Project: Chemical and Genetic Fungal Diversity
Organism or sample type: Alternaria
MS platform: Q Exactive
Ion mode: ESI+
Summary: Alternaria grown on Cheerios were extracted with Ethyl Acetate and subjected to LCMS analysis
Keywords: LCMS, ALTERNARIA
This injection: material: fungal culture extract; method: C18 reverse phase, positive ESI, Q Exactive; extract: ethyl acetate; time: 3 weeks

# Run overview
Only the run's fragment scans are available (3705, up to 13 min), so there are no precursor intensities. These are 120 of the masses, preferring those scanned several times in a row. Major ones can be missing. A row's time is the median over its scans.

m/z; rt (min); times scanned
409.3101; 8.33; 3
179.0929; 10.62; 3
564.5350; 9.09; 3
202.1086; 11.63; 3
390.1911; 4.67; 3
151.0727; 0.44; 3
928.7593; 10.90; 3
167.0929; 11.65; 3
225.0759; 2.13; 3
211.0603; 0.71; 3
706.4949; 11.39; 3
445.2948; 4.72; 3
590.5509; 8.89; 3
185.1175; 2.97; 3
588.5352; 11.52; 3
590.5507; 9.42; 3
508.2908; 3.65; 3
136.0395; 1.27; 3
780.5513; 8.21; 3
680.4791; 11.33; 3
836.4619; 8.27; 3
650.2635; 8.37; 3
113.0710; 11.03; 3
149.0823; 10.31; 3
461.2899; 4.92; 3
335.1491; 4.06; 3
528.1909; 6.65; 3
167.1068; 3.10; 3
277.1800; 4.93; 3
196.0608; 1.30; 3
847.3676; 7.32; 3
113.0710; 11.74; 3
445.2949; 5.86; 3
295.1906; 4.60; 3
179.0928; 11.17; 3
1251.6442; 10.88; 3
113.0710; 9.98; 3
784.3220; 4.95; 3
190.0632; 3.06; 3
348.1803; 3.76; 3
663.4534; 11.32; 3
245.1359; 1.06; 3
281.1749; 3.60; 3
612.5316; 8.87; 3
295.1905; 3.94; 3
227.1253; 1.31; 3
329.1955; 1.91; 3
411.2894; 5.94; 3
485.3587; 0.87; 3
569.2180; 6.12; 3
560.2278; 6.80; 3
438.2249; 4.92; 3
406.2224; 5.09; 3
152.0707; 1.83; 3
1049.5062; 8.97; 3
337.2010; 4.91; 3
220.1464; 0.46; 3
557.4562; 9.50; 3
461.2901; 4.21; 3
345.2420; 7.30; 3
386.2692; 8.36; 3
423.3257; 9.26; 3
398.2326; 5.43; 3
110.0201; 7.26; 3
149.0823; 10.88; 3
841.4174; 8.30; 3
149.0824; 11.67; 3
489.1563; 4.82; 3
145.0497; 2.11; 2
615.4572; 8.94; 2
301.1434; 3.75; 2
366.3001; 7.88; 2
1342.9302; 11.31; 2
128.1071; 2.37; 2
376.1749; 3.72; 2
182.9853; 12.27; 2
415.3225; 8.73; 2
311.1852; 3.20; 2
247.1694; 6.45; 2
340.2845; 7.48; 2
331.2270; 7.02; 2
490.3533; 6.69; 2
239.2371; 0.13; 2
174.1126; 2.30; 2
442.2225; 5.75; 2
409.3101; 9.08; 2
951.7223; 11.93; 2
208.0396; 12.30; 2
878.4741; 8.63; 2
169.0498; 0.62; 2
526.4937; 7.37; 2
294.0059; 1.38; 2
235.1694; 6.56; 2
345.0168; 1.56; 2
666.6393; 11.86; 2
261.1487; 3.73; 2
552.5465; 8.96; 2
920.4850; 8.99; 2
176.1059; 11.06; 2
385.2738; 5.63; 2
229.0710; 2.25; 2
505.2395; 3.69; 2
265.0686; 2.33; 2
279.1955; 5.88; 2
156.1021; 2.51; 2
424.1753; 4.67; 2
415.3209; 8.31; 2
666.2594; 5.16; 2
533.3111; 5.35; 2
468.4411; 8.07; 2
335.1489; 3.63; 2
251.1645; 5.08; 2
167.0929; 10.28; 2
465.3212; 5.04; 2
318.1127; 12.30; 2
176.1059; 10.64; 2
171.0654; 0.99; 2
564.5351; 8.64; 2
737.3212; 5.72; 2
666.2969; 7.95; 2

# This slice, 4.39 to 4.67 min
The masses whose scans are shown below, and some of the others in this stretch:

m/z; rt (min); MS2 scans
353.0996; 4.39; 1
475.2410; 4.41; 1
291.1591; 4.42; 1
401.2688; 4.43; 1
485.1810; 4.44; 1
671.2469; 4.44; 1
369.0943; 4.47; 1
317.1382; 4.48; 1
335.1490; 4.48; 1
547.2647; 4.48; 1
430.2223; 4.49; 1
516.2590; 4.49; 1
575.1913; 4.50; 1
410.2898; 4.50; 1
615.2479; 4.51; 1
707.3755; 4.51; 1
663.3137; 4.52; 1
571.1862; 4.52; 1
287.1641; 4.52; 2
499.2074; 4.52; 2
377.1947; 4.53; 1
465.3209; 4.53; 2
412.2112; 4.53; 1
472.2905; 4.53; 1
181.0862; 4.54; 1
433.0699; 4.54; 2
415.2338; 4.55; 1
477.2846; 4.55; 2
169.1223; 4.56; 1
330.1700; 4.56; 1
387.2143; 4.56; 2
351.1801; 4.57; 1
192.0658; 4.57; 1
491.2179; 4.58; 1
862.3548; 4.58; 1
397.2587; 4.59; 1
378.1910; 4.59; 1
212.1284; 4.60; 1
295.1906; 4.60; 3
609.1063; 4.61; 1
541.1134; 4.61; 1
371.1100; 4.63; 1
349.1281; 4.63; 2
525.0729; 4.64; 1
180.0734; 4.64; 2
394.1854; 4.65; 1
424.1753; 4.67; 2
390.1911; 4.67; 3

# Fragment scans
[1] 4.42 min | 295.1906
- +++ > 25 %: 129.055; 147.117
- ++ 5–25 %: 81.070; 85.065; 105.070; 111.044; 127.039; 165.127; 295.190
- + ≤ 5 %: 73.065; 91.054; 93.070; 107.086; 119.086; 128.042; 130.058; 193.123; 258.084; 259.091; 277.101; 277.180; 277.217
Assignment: The ion is C17H27O4+.
Peak formulas, by exact mass: 81.070: C6H9+ | 85.065: C5H9O+ | 105.070: C8H9+ | 111.044: C6H7O2+ | 127.039: C6H7O3+ | 129.055: C6H9O3+ | 147.117: C11H15+ | 165.127: C11H17O+ | 295.190: C17H27O4+ precursor

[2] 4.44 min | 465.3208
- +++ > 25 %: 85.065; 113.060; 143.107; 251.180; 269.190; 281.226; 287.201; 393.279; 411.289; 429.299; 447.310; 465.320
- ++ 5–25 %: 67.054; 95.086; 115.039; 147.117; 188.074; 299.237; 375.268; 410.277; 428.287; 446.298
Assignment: The ion is C27H45O6+.
Peak formulas, by exact mass: 67.054: C5H7+ | 85.065: C5H9O+ | 95.086: C7H11+ | 113.060: C6H9O2+ | 115.039: C5H7O3+ | 143.107: C8H15O2+ | 147.117: C11H15+ | 251.180: C19H23+ | 287.201: C19H27O2+ | 299.237: C21H31O+ | 375.268: C27H35O+ | 393.279: C27H37O2+ | 411.289: C27H39O3+ loss of 3 H2O | 429.299: C27H41O4+ loss of 2 H2O | 447.310: C27H43O5+ loss of H2O | 465.320: C27H45O6+ precursor

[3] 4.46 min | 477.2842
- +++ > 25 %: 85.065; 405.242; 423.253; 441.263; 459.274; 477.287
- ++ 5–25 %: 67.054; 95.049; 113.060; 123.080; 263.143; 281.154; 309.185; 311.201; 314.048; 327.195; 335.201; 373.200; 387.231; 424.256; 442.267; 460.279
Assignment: The ion is C27H41O7+.
Peak formulas, by exact mass: 67.054: C5H7+ | 85.065: C5H9O+ | 95.049: C6H7O+ | 113.060: C6H9O2+ | 123.080: C8H11O+ | 311.201: C21H27O2+ | 327.195: C21H27O3+ | 373.200: C22H29O5+ | 387.231: C27H31O2+ | 405.242: C27H33O3+ | 423.253: C27H35O4+ loss of 3 H2O | 441.263: C27H37O5+ loss of 2 H2O | 459.274: C27H39O6+ loss of H2O | 477.287: C27H41O7+ precursor

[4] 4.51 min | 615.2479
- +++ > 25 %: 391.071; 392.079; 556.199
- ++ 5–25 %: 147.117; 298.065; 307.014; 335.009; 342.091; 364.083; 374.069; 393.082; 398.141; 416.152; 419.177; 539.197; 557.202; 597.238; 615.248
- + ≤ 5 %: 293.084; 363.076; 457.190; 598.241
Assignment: Neutral losses: H2O to 597.238. Fragments with one fitting formula: 147.117 C11H15+. Formula candidates: C30H39N4O8S+ 0.15.

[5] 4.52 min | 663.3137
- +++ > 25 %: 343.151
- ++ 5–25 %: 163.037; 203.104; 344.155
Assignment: The ion is C36H48NaO10+.
Peak formulas, by exact mass: 163.037: C7H8NaO3+ | 203.104: C11H16NaO2+ | 343.151: C18H24NaO5+

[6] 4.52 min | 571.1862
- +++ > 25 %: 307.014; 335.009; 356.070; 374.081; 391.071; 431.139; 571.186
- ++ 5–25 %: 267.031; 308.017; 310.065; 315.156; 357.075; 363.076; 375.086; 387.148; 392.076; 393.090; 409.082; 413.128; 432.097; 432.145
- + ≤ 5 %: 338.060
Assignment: Formula only (level 4): C25H24F2N8O6, [M+H]+.
Peak formulas, by exact mass: 356.070: C15H8F2N7O2+ | 571.186: C25H25F2N8O6+ precursor

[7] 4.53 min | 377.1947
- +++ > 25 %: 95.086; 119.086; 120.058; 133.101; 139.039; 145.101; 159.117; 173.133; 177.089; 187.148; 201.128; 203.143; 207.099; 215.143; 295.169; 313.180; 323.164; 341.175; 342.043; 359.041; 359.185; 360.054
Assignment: Neutral losses: H2O to 359.185, 2 H2O to 341.175. Formula candidates: C21H29O6+ 0.60. Top candidate: [M+H]+ of C21H28O6. Under C21H29O6+: peaks explained: 359.185 C21H27O5+, 341.175 C21H25O4+, 323.164 C21H23O3+, 313.180 C20H25O3+, 295.169 C20H23O2+, 215.143 C15H19O+, 203.143 C14H19O+, 201.128 C14H17O+, 187.148 C14H19+, 173.133 C13H17+, 159.117 C12H15+, 145.101 C11H13+, 139.039 C7H7O3+, 133.101 C10H13+, 119.086 C9H11+, 95.086 C7H11+.

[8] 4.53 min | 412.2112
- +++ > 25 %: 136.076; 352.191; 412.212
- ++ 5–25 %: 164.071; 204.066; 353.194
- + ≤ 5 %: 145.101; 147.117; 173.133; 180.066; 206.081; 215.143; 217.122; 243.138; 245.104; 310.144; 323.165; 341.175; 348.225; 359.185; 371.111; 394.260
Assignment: Ion formula probably C24H30NO5+.
Peak formulas, by exact mass: 136.076: C8H10NO+ | 145.101: C11H13+ | 147.117: C11H15+ | 164.071: C9H10NO2+ | 173.133: C13H17+ | 180.066: C9H10NO3+ | 204.066: C11H10NO3+ | 206.081: C11H12NO3+ | 215.143: C15H19O+ | 217.122: C14H17O2+ | 243.138: C16H19O2+ | 310.144: C19H20NO3+ | 323.165: C21H23O3+ loss of C3H7NO2 | 341.175: C21H25O4+ loss of C3H5NO | 352.191: C22H26NO3+ loss of C2H4O2 | 359.185: C21H27O5+ loss of C3H3N | 412.212: C24H30NO5+ precursor

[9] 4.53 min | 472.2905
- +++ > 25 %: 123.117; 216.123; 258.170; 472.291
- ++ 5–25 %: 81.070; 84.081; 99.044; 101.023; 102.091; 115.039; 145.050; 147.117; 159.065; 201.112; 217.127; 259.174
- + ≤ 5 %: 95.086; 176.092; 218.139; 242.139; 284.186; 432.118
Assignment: Ion formula probably C24H42NO8+. A better scan would help confirm this.
Peak formulas, by exact mass: 81.070: C6H9+ | 84.081: C5H10N+ | 99.044: C5H7O2+ | 101.023: C4H5O3+ | 102.091: C5H12NO+ | 115.039: C5H7O3+ | 123.117: C9H15+ | 145.050: C6H9O4+ | 147.117: C11H15+ | 159.065: C7H11O4+ | 176.092: C7H14NO4+ | 201.112: C10H17O4+ | 216.123: C10H18NO4+ | 242.139: C12H20NO4+ | 258.170: C13H24NO4+ | 284.186: C15H26NO4+ | 472.291: C24H42NO8+ precursor

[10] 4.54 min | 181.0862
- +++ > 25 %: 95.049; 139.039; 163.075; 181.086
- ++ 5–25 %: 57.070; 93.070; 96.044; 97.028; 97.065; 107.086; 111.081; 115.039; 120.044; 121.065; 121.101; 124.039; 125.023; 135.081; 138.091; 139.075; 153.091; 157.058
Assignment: The ion is C10H13O3+.
Peak formulas, by exact mass: 57.070: C4H9+ | 93.070: C7H9+ loss of C3H4O3 | 95.049: C6H7O+ loss of C4H6O2 | 97.028: C5H5O2+ loss of C5H8O | 97.065: C6H9O+ loss of C4H4O2 | 107.086: C8H11+ loss of C2H2O3 | 111.081: C7H11O+ loss of C3H2O2 | 115.039: C5H7O3+ loss of C5H6 | 121.065: C8H9O+ loss of C2H4O2 | 125.023: C6H5O3+ loss of C4H8 | 135.081: C9H11O+ loss of CH2O2 | 139.039: C7H7O3+ loss of C3H6 | 139.075: C8H11O2+ loss of C2H2O | 153.091: C9H13O2+ loss of CO | 163.075: C10H11O2+ loss of H2O | 181.086: C10H13O3+ precursor

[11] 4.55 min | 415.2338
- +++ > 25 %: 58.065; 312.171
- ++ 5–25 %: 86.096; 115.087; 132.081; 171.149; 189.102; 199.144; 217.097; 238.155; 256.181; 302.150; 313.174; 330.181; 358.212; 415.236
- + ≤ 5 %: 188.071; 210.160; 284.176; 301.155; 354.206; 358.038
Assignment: Level 2: Tentoxin | C22H30N4O4 | [M+H]+ | CC(C)CC1NC(=O)C(C)N(C)C(=O)CNC(=O)C(=Cc2ccccc2)N(C)C1=O A positional isomer or stereoisomer could give the same spectrum.
Peak formulas, by exact mass: 58.065: C3H8N+ | 86.096: C5H12N+ | 115.087: C5H11N2O+ | 132.081: C9H10N+ | 171.149: C9H19N2O+ | 188.071: C11H10NO2+ | 189.102: C11H13N2O+ | 199.144: C10H19N2O2+ | 210.160: C11H20N3O+ | 217.097: C12H13N2O2+ | 238.155: C12H20N3O2+ | 256.181: C16H22N3+ | 284.176: C17H22N3O+ | 301.155: C17H21N2O3+ | 302.150: C16H20N3O3+ | 312.171: C18H22N3O2+ | 330.181: C18H24N3O3+ loss of C4H7NO | 358.212: C20H28N3O3+ loss of C2H3NO | 415.236: C22H31N4O4+ precursor

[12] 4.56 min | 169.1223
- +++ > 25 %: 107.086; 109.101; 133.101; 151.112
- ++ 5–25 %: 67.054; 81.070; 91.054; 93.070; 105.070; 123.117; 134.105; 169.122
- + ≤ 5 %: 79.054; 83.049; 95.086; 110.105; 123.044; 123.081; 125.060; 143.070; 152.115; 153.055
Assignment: The ion is C10H17O2+. Class: Lactones.
Peak formulas, by exact mass: 67.054: C5H7+ | 81.070: C6H9+ loss of C4H8O2 | 91.054: C7H7+ | 93.070: C7H9+ loss of C3H8O2 | 105.070: C8H9+ | 107.086: C8H11+ loss of C2H6O2 | 109.101: C8H13+ loss of C2H4O2 | 123.117: C9H15+ loss of CH2O2 | 133.101: C10H13+ loss of 2 H2O | 151.112: C10H15O+ loss of H2O | 169.122: C10H17O2+ precursor

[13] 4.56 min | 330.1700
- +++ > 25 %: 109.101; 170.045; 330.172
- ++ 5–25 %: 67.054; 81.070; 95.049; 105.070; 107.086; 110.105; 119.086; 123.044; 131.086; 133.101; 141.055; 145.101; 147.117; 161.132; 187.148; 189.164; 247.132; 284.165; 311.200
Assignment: C19H24NO4+; most likely C19H23NO4 as [M+H]+. No structure assigned.
Peak formulas, by exact mass: 67.054: C5H7+ | 81.070: C6H9+ | 95.049: C6H7O+ | 105.070: C8H9+ | 107.086: C8H11+ | 109.101: C8H13+ | 119.086: C9H11+ | 123.044: C7H7O2+ | 131.086: C10H11+ | 133.101: C10H13+ | 141.055: C7H9O3+ | 145.101: C11H13+ | 147.117: C11H15+ | 161.132: C12H17+ | 170.045: C7H8NO4+ | 187.148: C14H19+ | 189.164: C14H21+ | 247.132: C15H19O3+ loss of C4H5NO | 284.165: C18H22NO2+ loss of CH2O2 | 330.172: C19H24NO4+ precursor

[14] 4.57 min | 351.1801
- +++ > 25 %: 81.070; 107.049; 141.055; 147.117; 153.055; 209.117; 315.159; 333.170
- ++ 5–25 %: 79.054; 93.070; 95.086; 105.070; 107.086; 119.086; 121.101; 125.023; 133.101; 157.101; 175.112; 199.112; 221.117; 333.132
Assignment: Ion formula probably C19H27O6+.
Peak formulas, by exact mass: 79.054: C6H7+ | 81.070: C6H9+ | 93.070: C7H9+ | 95.086: C7H11+ | 105.070: C8H9+ | 107.049: C7H7O+ | 107.086: C8H11+ | 119.086: C9H11+ | 121.101: C9H13+ | 125.023: C6H5O3+ | 133.101: C10H13+ | 141.055: C7H9O3+ | 147.117: C11H15+ | 153.055: C8H9O3+ | 157.101: C12H13+ | 175.112: C12H15O+ | 199.112: C14H15O+ | 209.117: C12H17O3+ | 221.117: C13H17O3+ | 315.159: C19H23O4+ loss of 2 H2O | 333.170: C19H25O5+ loss of H2O

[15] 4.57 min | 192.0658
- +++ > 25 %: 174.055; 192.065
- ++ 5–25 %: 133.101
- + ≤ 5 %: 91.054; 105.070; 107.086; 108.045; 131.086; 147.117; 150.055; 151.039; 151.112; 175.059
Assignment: The ion is C10H10NO3+.
Peak formulas, by exact mass: 150.055: C8H8NO2+ loss of C2H2O | 174.055: C10H8NO2+ loss of H2O | 192.065: C10H10NO3+ precursor

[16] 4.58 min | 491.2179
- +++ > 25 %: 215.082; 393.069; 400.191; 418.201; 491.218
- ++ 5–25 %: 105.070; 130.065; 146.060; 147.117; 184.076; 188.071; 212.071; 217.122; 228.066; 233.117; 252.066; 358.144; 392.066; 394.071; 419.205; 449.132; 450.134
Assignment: Likely metal adduct ion.

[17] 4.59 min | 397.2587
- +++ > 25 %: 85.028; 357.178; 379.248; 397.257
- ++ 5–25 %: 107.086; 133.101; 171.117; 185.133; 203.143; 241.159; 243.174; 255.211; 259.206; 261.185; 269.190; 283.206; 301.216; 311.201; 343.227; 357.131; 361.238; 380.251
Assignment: C22H37O6+; most likely C22H36O6 as [M+H]+. No structure assigned.
Peak formulas, by exact mass: 85.028: C4H5O2+ | 107.086: C8H11+ | 133.101: C10H13+ | 171.117: C13H15+ | 185.133: C14H17+ | 203.143: C14H19O+ | 255.211: C19H27+ | 259.206: C18H27O+ | 261.185: C17H25O2+ | 269.190: C19H25O+ | 283.206: C20H27O+ | 301.216: C20H29O2+ | 311.201: C21H27O2+ | 343.227: C22H31O3+ loss of 3 H2O | 361.238: C22H33O4+ loss of 2 H2O | 379.248: C22H35O5+ loss of H2O | 397.257: C22H37O6+ precursor

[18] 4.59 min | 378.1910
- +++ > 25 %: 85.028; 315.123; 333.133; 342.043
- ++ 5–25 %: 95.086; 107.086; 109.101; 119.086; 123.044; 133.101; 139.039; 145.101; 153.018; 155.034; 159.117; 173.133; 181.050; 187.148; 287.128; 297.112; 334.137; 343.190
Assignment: C20H28NO6+; most likely C20H24O6 as [M+NH4]+. No structure assigned.
Peak formulas, by exact mass: 85.028: C4H5O2+ | 95.086: C7H11+ | 107.086: C8H11+ | 109.101: C8H13+ | 119.086: C9H11+ | 123.044: C7H7O2+ | 133.101: C10H13+ | 139.039: C7H7O3+ | 145.101: C11H13+ | 153.018: C7H5O4+ | 155.034: C7H7O4+ | 159.117: C12H15+ | 173.133: C13H17+ | 181.050: C9H9O4+ | 187.148: C14H19+ | 287.128: C17H19O4+ loss of C3H9NO2 | 297.112: C18H17O4+ | 315.123: C18H19O5+ | 333.133: C18H21O6+ loss of C2H7N
Ranked candidates for C20H24O6 [M+NH4]+: Triptolide, CC(C)C12OC1C1OC13C1(C)CCC4=C(COC4=O)C1CC1OC13C2O: 0.25 | none of these: 0.75

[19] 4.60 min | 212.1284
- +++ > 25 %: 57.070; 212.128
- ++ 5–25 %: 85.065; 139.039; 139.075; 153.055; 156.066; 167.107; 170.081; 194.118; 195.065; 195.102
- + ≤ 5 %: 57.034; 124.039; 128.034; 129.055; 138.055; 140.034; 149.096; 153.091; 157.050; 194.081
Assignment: C11H18NO3+; most likely C11H17NO3 as [M+H]+. No structure assigned.
Peak formulas, by exact mass: 57.034: C3H5O+ | 57.070: C4H9+ | 85.065: C5H9O+ | 124.039: C6H6NO2+ loss of C5H12O | 128.034: C5H6NO3+ loss of C6H12 | 129.055: C6H9O3+ loss of C5H9N | 138.055: C7H8NO2+ loss of C4H10O | 139.039: C7H7O3+ loss of C4H11N | 139.075: C8H11O2+ loss of C3H7NO | 140.034: C6H6NO3+ loss of C5H12 | 149.096: C10H13O+ loss of CH5NO2 | 153.055: C8H9O3+ loss of C3H9N | 153.091: C9H13O2+ loss of C2H5NO | 156.066: C7H10NO3+ loss of C4H8 | 167.107: C10H15O2+ loss of CH3NO | 170.081: C8H12NO3+ loss of C3H6 | 194.118: C11H16NO2+ loss of H2O | 195.102: C11H15O3+ loss of NH3 | 212.128: C11H18NO3+ precursor

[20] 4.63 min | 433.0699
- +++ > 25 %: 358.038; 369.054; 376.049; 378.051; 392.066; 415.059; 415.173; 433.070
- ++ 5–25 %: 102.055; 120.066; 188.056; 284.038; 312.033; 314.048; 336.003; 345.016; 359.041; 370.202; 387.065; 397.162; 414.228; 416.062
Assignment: C19H17N2O8S+; most likely C19H16N2O8S as [M+H]+. No structure assigned. A better scan would help confirm this.
Peak formulas, by exact mass: 102.055: C4H8NO2+ | 188.056: C7H10NO5+ | 284.038: C15H10NO3S+ | 312.033: C16H10NO4S+ | 314.048: C16H12NO4S+ | 358.038: C17H12NO6S+ loss of C2H5NO2 | 369.054: C18H13N2O5S+ loss of CH2O2 + H2O | 376.049: C17H14NO7S+ loss of C2H3NO | 378.051: C16H14N2O7S+• | 387.065: C18H15N2O6S+ loss of CH2O2 | 392.066: C17H16N2O7S+• | 415.059: C19H15N2O7S+ loss of H2O | 433.070: C19H17N2O8S+ precursor

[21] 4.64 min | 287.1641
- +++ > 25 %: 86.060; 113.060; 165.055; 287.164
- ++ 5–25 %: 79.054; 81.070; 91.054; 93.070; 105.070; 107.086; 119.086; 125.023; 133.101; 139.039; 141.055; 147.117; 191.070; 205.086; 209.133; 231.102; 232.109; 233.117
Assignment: The ion is C18H23O3+.
Peak formulas, by exact mass: 79.054: C6H7+ | 81.070: C6H9+ | 91.054: C7H7+ | 93.070: C7H9+ | 105.070: C8H9+ | 107.086: C8H11+ | 113.060: C6H9O2+ | 119.086: C9H11+ | 125.023: C6H5O3+ | 133.101: C10H13+ | 139.039: C7H7O3+ | 141.055: C7H9O3+ | 147.117: C11H15+ | 165.055: C9H9O3+ | 191.070: C11H11O3+ loss of C7H12 | 205.086: C12H13O3+ loss of C6H10 | 209.133: C16H17+ loss of C2H6O3 | 231.102: C14H15O3+ loss of C4H8 | 232.109: C14H16O3+• | 233.117: C14H17O3+ loss of C4H6 | 287.164: C18H23O3+ precursor
Ranked candidates: COc1cc(C2C(C)C=CC3CC=CCC32)oc(=O)c1C as [M+H]+ (in silico): 0.07 | prosolanapyrone II, CC=CC=CCCCCC=Cc1cc(OC)c(CO)c(=O)o1 as [M+H-H2O]+: 0.05 | none of these: 0.88

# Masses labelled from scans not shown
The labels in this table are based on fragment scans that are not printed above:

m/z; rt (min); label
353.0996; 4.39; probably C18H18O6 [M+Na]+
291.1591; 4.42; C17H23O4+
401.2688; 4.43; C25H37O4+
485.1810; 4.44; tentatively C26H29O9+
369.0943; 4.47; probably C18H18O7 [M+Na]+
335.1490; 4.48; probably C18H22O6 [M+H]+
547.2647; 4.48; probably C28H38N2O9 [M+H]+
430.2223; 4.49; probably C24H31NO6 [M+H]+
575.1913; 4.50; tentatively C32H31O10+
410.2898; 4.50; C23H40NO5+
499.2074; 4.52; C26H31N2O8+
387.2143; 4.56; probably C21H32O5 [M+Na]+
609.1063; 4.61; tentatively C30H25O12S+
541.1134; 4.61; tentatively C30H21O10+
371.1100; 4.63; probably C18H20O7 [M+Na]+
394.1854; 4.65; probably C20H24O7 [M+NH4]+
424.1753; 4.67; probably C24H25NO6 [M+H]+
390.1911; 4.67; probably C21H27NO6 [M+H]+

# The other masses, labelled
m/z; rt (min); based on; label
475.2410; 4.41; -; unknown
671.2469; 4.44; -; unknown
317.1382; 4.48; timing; probably [M+H-H2O]+ of the molecule that gives 335.1490 (C18H22O6)
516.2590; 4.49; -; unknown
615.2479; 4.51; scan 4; unknown
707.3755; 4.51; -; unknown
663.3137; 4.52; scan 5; C36H48NaO10+
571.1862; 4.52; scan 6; probably C25H24F2N8O6 [M+H]+
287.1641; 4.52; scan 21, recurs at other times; C18H23O3+ (perhaps background, or a peak's tail)
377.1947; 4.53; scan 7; unknown
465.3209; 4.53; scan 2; C27H45O6+
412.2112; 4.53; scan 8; tentatively C24H30NO5+
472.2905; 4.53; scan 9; tentatively C24H42NO8+
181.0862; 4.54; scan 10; C10H13O3+
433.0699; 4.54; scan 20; probably C19H16N2O8S [M+H]+
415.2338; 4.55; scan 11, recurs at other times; putatively Tentoxin or an isomer, C22H30N4O4 [M+H]+ (perhaps background, or a peak's tail)
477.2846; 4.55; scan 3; C27H41O7+
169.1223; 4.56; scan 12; C10H17O2+
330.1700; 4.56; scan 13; probably C19H23NO4 [M+H]+
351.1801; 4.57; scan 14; tentatively C19H27O6+
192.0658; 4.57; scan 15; C10H10NO3+
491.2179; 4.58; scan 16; probably a metal adduct ion
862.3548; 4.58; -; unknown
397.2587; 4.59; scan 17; probably C22H36O6 [M+H]+
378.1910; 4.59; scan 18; probably C20H24O6 [M+NH4]+
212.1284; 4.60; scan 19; probably C11H17NO3 [M+H]+
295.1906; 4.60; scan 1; C17H27O4+
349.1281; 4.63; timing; probably [M+H]+ of the molecule that gives 371.1100 (C18H20O7)
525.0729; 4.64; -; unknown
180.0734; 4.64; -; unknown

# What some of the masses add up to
- At 4.48 min, 2 masses probably come from one molecule, C18H22O6: 335.1490 [M+H]+ and 317.1382 [M+H-H2O]+.
- At 4.63 min, 2 masses probably come from one molecule, C18H20O7: 371.1100 [M+Na]+ and 349.1281 [M+H]+.